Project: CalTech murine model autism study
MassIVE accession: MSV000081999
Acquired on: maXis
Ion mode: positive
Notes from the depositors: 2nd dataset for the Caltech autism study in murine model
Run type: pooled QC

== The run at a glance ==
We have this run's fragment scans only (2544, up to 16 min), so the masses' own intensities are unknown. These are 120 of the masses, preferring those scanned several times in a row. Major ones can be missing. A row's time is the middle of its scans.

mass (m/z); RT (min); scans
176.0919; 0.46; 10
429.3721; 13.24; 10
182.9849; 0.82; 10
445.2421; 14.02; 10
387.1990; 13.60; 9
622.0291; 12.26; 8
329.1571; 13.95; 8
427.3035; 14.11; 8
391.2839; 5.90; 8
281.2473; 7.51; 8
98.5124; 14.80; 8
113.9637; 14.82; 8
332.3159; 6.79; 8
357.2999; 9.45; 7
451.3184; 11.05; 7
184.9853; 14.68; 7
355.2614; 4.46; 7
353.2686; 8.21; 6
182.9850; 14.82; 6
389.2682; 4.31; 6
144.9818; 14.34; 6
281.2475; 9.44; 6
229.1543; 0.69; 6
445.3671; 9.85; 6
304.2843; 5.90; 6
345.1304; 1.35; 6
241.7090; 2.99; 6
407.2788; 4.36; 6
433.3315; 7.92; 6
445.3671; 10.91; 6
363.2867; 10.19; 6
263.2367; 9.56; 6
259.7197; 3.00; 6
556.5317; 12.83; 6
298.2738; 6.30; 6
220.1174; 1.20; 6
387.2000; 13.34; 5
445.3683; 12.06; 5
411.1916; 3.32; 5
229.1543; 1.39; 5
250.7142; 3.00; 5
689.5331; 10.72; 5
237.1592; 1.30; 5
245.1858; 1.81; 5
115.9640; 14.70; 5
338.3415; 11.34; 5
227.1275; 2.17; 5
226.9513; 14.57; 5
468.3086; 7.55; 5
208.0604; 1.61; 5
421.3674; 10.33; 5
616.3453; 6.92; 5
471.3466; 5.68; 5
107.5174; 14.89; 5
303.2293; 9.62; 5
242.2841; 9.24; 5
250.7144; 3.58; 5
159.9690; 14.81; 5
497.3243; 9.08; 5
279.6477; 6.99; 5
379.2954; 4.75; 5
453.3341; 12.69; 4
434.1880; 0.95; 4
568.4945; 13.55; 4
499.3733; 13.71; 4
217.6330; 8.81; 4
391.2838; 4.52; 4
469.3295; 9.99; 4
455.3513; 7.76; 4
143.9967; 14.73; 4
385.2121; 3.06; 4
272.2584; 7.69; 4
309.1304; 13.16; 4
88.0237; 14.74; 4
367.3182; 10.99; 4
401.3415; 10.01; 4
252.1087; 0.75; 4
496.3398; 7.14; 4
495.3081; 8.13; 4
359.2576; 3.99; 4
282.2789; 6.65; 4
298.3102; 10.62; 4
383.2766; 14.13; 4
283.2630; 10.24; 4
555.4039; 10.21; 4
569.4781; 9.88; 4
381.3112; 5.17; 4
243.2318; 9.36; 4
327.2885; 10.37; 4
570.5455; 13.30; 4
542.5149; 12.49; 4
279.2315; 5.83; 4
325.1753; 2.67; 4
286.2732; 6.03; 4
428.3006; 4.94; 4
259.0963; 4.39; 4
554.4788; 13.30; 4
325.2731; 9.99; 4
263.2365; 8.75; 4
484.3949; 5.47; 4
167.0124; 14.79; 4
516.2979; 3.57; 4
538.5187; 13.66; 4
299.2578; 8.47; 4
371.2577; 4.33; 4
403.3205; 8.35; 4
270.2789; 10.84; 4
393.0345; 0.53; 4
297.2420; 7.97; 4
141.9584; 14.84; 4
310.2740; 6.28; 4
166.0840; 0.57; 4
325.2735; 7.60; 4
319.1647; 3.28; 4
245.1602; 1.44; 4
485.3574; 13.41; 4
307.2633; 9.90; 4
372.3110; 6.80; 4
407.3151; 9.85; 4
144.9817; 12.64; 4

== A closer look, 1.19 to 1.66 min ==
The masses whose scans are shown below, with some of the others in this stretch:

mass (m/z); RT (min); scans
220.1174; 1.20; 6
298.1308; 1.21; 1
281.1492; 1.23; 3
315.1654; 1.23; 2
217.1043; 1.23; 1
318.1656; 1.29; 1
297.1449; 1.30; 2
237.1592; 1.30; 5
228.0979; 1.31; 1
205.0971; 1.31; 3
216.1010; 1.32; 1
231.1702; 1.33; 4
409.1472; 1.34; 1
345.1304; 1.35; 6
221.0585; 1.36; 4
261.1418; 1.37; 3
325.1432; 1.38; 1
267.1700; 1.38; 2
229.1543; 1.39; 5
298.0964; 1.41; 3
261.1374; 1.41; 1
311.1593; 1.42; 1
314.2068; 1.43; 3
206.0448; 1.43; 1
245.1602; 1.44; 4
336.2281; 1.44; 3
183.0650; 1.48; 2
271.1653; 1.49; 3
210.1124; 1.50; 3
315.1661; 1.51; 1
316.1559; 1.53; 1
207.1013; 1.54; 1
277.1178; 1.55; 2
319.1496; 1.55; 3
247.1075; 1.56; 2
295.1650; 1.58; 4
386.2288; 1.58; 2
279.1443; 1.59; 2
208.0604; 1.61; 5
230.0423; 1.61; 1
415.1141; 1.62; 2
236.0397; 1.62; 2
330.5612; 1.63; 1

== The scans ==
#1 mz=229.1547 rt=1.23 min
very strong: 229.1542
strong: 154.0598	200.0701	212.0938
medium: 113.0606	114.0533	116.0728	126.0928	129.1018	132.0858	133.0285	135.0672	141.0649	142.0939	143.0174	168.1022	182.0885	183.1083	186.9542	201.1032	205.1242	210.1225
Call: Best ion formula, uncertain: C11H21N2O3+. A better scan would help confirm this. Some main peaks are unassigned, so the spectrum may be mixed.

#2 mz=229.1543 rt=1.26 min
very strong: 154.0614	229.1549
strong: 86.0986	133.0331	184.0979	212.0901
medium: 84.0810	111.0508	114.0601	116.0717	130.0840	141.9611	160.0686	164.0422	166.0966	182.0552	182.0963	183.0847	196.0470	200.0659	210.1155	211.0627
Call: Best ion formula, uncertain: C11H21N2O3+. A better scan would help confirm this.

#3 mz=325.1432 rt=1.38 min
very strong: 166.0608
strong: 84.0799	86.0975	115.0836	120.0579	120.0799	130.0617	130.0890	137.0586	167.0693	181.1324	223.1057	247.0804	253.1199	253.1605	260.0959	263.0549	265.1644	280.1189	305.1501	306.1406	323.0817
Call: Small ions: 120.0799 C8H10N+, 84.0799 C5H10N+. Often a marker: 120.0799 (phenylalanine immonium), 84.0799 (lysine or pipecolate immonium); isomers are possible. No confident formula. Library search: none.

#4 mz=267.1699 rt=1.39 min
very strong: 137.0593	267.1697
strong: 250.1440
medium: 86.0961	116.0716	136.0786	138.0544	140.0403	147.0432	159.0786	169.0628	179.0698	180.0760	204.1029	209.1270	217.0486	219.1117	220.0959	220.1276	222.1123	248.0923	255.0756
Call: Ion C14H23N2O3+, likely [M+H]+ of C14H22N2O3; structure open.

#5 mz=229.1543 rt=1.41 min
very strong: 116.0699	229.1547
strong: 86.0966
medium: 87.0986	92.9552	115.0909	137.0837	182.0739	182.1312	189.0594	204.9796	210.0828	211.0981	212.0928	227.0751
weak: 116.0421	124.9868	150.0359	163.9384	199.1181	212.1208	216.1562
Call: Ion C11H21N2O3+, likely [M+H]+ of C11H20N2O3; structure open. Estimated probability 0.96. Likely class: Carboxylic acids and derivatives.
Assigned peaks: 229.1547 C11H21N2O3+ (precursor); 116.0699 C5H10NO2+ (C6H11NO lost); 86.0966 C5H12N+ (C6H9NO3 lost)
Possible structures for C11H20N2O3 [M+H]+ (probability): H-Ile-Pro-OH, CCC(C)C(N)C(=O)N1CCCC1C(=O)O: 0.14; Leucylproline, CC(C)CC(N)C(=O)N1CCCC1C(=O)O: 0.12; something else: 0.74

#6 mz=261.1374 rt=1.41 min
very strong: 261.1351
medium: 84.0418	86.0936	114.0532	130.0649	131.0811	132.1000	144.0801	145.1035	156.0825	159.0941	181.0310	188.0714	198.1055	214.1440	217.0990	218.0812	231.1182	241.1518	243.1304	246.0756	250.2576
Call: Small ions: 144.0801 C10H10N+, 131.0811 C5H11N2O2+, 130.0649 C9H8N+. Often a marker: 130.0649 (indole methylene); isomers are possible. No confident formula. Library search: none.

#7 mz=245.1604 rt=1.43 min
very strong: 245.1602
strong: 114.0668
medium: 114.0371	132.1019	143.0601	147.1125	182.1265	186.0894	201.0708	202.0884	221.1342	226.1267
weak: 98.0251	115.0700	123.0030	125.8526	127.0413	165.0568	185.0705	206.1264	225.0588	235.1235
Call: Best ion formula, uncertain: C10H21N4O3+. A better scan would help confirm this.

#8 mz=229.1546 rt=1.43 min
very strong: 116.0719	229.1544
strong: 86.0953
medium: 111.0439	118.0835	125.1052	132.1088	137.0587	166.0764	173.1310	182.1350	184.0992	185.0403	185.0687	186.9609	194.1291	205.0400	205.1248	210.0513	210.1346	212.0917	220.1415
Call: Ion C11H21N2O3+, likely [M+H]+ of C11H20N2O3; structure open.

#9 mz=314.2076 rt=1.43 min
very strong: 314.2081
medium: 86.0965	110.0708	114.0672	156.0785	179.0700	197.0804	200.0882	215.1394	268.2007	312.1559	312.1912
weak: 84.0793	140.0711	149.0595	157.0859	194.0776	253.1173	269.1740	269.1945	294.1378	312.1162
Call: Best ion formula, uncertain: C15H28N3O4+. This spectrum alone may not be enough to confirm it. Estimated probability 0.80.
Assigned peaks: 314.2081 C15H28N3O4+ (precursor); 268.2007 C14H26N3O2+ (CH2O2 lost); 215.1394 C10H19N2O3+ (C5H9NO lost); 197.0804 C10H13O4+ (C5H15N3 lost); 157.0859 C8H13O3+ (C7H15N3O lost); 149.0595 C9H9O2+; 140.0711 C7H10NO2+ (C8H18N2O2 lost); 110.0708 C5H8N3+; 86.0965 C5H12N+
Possible structures for C15H27N3O4 [M+H]+ (probability): CCCCCC(O)C(CCO)n1cnc(CC(N)C(=O)O)c1 (in silico): 0.11; something else: 0.89

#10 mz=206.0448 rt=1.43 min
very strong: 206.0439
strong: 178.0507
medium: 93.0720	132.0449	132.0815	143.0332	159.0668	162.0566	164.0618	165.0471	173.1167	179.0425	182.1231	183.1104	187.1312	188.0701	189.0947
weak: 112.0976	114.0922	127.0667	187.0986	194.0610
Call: Best ion formula, uncertain: C10H8NO4+.

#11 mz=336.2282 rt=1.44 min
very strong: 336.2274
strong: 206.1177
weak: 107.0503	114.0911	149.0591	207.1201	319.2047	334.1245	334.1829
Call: Ion C18H30N3O3+, likely [M+H]+ of C18H29N3O3; structure open. A better scan would help confirm this. Estimated probability 0.78.
Assigned peaks: 336.2274 C18H30N3O3+ (precursor); 206.1177 C12H16NO2+ (C6H14N2O lost); 149.0591 C9H9O2+ (C9H21N3O lost); 114.0911 C6H12NO+

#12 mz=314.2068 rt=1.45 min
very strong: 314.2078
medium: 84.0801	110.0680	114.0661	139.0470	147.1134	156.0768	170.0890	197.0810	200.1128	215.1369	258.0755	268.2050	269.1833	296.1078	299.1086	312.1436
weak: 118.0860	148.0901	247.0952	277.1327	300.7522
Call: Best ion formula, uncertain: C15H28N3O4+. This spectrum alone may not be enough to confirm it.

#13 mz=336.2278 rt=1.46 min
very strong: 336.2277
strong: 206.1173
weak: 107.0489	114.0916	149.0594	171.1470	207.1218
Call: Ion C18H30N3O3+, likely [M+H]+ of C18H29N3O3; structure open. A better scan would help confirm this. Estimated probability 0.81.
Assigned peaks: 336.2277 C18H30N3O3+ (precursor); 206.1173 C12H16NO2+ (C6H14N2O lost); 149.0594 C9H9O2+ (C9H21N3O lost); 114.0916 C6H12NO+; 107.0489 C7H7O+

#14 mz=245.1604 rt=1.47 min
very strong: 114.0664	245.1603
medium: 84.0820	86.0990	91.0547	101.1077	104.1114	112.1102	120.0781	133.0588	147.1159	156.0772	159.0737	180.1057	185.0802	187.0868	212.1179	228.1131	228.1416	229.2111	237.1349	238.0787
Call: Best ion formula, uncertain: C10H21N4O3+. A better scan would help confirm this.

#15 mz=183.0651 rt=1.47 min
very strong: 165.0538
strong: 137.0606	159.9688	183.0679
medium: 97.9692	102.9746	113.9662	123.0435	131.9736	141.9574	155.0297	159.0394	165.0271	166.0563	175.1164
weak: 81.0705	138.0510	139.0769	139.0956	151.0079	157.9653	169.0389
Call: The ion is C9H11O4+. A better scan would help confirm this.

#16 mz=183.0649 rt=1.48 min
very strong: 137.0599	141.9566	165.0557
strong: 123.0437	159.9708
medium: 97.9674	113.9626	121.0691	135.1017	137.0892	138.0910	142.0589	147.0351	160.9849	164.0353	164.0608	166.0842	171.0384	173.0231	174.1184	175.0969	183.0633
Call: The ion is C9H11O4+. A better scan would help confirm this.

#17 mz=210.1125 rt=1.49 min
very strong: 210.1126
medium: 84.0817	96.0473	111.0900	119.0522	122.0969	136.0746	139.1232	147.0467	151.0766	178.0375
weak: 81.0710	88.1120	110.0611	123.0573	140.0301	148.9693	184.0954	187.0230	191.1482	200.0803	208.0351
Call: The ion is C11H16NO3+.

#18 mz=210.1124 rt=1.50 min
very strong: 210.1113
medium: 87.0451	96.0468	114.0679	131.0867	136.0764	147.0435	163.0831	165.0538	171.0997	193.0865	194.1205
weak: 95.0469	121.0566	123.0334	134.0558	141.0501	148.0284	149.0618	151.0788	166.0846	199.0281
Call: Ion C11H16NO3+, likely [M+H]+ of C11H15NO3; structure open.

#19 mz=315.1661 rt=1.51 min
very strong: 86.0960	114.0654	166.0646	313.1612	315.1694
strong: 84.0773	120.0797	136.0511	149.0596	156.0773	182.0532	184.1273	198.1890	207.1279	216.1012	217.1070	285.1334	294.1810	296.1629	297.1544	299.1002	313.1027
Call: Precursor loses H2O to 297.1544. Small ions: 114.0654 C4H8N3O+, 86.0960 C5H12N+. Often a marker: 86.0960 (leucine or isoleucine immonium); isomers are possible. No confident formula. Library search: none.

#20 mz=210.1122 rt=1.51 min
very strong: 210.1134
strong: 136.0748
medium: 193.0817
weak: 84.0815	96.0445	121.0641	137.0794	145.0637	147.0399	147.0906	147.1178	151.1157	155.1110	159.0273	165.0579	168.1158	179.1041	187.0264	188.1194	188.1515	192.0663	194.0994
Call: The ion is C11H16NO3+. Estimated probability 1.00.
Assigned peaks: 210.1134 C11H16NO3+ (precursor); 145.0637 C10H9O+; 136.0748 C8H10NO+ (C3H6O2 lost); 121.0641 C8H9O+ (C3H7NO2 lost); 96.0445 C5H6NO+ (C6H10O2 lost); 84.0815 C5H10N+ (C6H6O3 lost)
Possible structures for C11H15NO3 [M+H]+ (probability): Tyrosine ethyl ester, CCOC(=O)C(N)Cc1ccc(O)cc1: 0.22; something else: 0.78

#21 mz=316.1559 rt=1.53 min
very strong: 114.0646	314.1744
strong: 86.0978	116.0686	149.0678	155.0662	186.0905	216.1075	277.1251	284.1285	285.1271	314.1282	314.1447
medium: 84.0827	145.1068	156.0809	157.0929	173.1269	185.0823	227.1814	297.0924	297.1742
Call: Precursor loses CH4O to 284.1285. Small ions: 156.0809 C11H10N+. No confident formula. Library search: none.

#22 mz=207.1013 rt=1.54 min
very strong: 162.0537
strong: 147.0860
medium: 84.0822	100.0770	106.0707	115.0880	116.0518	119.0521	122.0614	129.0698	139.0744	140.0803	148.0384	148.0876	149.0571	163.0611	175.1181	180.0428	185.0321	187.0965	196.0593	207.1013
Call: Best ion formula, uncertain: C12H15O3+. Some main peaks are unassigned, so the spectrum may be mixed.

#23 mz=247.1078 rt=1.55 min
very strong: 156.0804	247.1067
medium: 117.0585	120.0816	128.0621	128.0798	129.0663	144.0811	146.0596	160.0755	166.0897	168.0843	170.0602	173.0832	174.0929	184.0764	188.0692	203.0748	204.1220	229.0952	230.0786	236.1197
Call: The ion is C13H15N2O3+. Estimated probability 0.98.
Assigned peaks: 247.1067 C13H15N2O3+ (precursor); 184.0764 C12H10NO+ (CH5NO2 lost); 170.0602 C11H8NO+ (C2H7NO2 lost); 160.0755 C10H10NO+ (C3H5NO2 lost); 156.0804 C11H10N+ (C2H5NO3 lost); 146.0596 C9H8NO+ (C4H7NO2 lost); 144.0811 C10H10N+ (C3H5NO3 lost); 129.0663 C5H9N2O2+ (C8H6O lost)

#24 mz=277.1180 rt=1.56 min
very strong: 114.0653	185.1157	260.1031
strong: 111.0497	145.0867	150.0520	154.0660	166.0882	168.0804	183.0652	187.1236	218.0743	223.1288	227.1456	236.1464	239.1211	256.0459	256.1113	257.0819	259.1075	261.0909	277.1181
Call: Best ion formula, uncertain: C14H17N2O4+. A better scan would help confirm this. Some main peaks are unassigned, so the spectrum may be mixed.

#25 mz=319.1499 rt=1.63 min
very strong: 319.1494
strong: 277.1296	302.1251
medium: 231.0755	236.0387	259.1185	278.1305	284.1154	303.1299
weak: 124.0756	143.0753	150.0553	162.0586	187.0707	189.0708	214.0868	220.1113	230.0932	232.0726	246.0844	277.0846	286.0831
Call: Best ion formula, uncertain: C14H19N6O3+. Estimated probability 0.77.
Assigned peaks: 319.1494 C14H19N6O3+ (precursor); 302.1251 C14H16N5O3+ (NH3 lost); 277.1296 C13H17N4O3+ (CH2N2 lost); 259.1185 C13H15N4O2+ (CH4N2O lost); 231.0755 C12H11N2O3+ (C2H8N4 lost); 230.0932 C12H12N3O2+ (C2H7N3O lost); 150.0553 C8H8NO2+ (C6H11N5O lost); 124.0756 C7H10NO+ (C7H9N5O2 lost)

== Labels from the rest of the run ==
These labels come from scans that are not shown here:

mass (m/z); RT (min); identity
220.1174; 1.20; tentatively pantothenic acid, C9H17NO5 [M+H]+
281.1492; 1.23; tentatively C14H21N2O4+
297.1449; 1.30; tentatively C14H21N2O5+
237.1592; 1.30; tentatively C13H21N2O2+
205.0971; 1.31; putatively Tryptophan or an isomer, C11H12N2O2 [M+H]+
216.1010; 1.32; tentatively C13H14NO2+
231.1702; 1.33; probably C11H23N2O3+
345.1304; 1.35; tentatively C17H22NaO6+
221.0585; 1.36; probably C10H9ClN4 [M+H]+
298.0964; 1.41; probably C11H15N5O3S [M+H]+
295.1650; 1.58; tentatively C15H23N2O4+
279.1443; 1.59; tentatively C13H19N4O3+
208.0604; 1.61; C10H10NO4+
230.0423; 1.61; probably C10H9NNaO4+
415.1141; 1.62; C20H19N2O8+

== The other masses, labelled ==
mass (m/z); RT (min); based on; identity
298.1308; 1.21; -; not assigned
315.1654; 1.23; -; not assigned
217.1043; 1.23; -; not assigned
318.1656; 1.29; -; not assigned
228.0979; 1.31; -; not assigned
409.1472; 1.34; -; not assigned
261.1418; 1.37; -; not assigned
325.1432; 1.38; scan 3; not assigned
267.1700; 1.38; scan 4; probably C14H22N2O3 [M+H]+
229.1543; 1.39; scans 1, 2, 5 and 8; probably C11H20N2O3 [M+H]+
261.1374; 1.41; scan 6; not assigned
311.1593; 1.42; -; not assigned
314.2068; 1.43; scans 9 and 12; tentatively C15H28N3O4+
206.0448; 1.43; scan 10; tentatively C10H8NO4+
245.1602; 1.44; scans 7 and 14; tentatively C10H21N4O3+
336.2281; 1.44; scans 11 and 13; probably C18H29N3O3 [M+H]+
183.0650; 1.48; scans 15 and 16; probably C9H11O4+
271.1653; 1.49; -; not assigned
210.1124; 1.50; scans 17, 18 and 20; probably C11H15NO3 [M+H]+
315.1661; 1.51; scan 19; not assigned
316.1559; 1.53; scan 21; not assigned
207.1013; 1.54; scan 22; tentatively C12H15O3+ (the spectrum may be mixed)
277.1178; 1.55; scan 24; tentatively C14H17N2O4+ (the spectrum may be mixed)
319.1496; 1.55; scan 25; tentatively C14H19N6O3+
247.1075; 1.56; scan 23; C13H15N2O3+
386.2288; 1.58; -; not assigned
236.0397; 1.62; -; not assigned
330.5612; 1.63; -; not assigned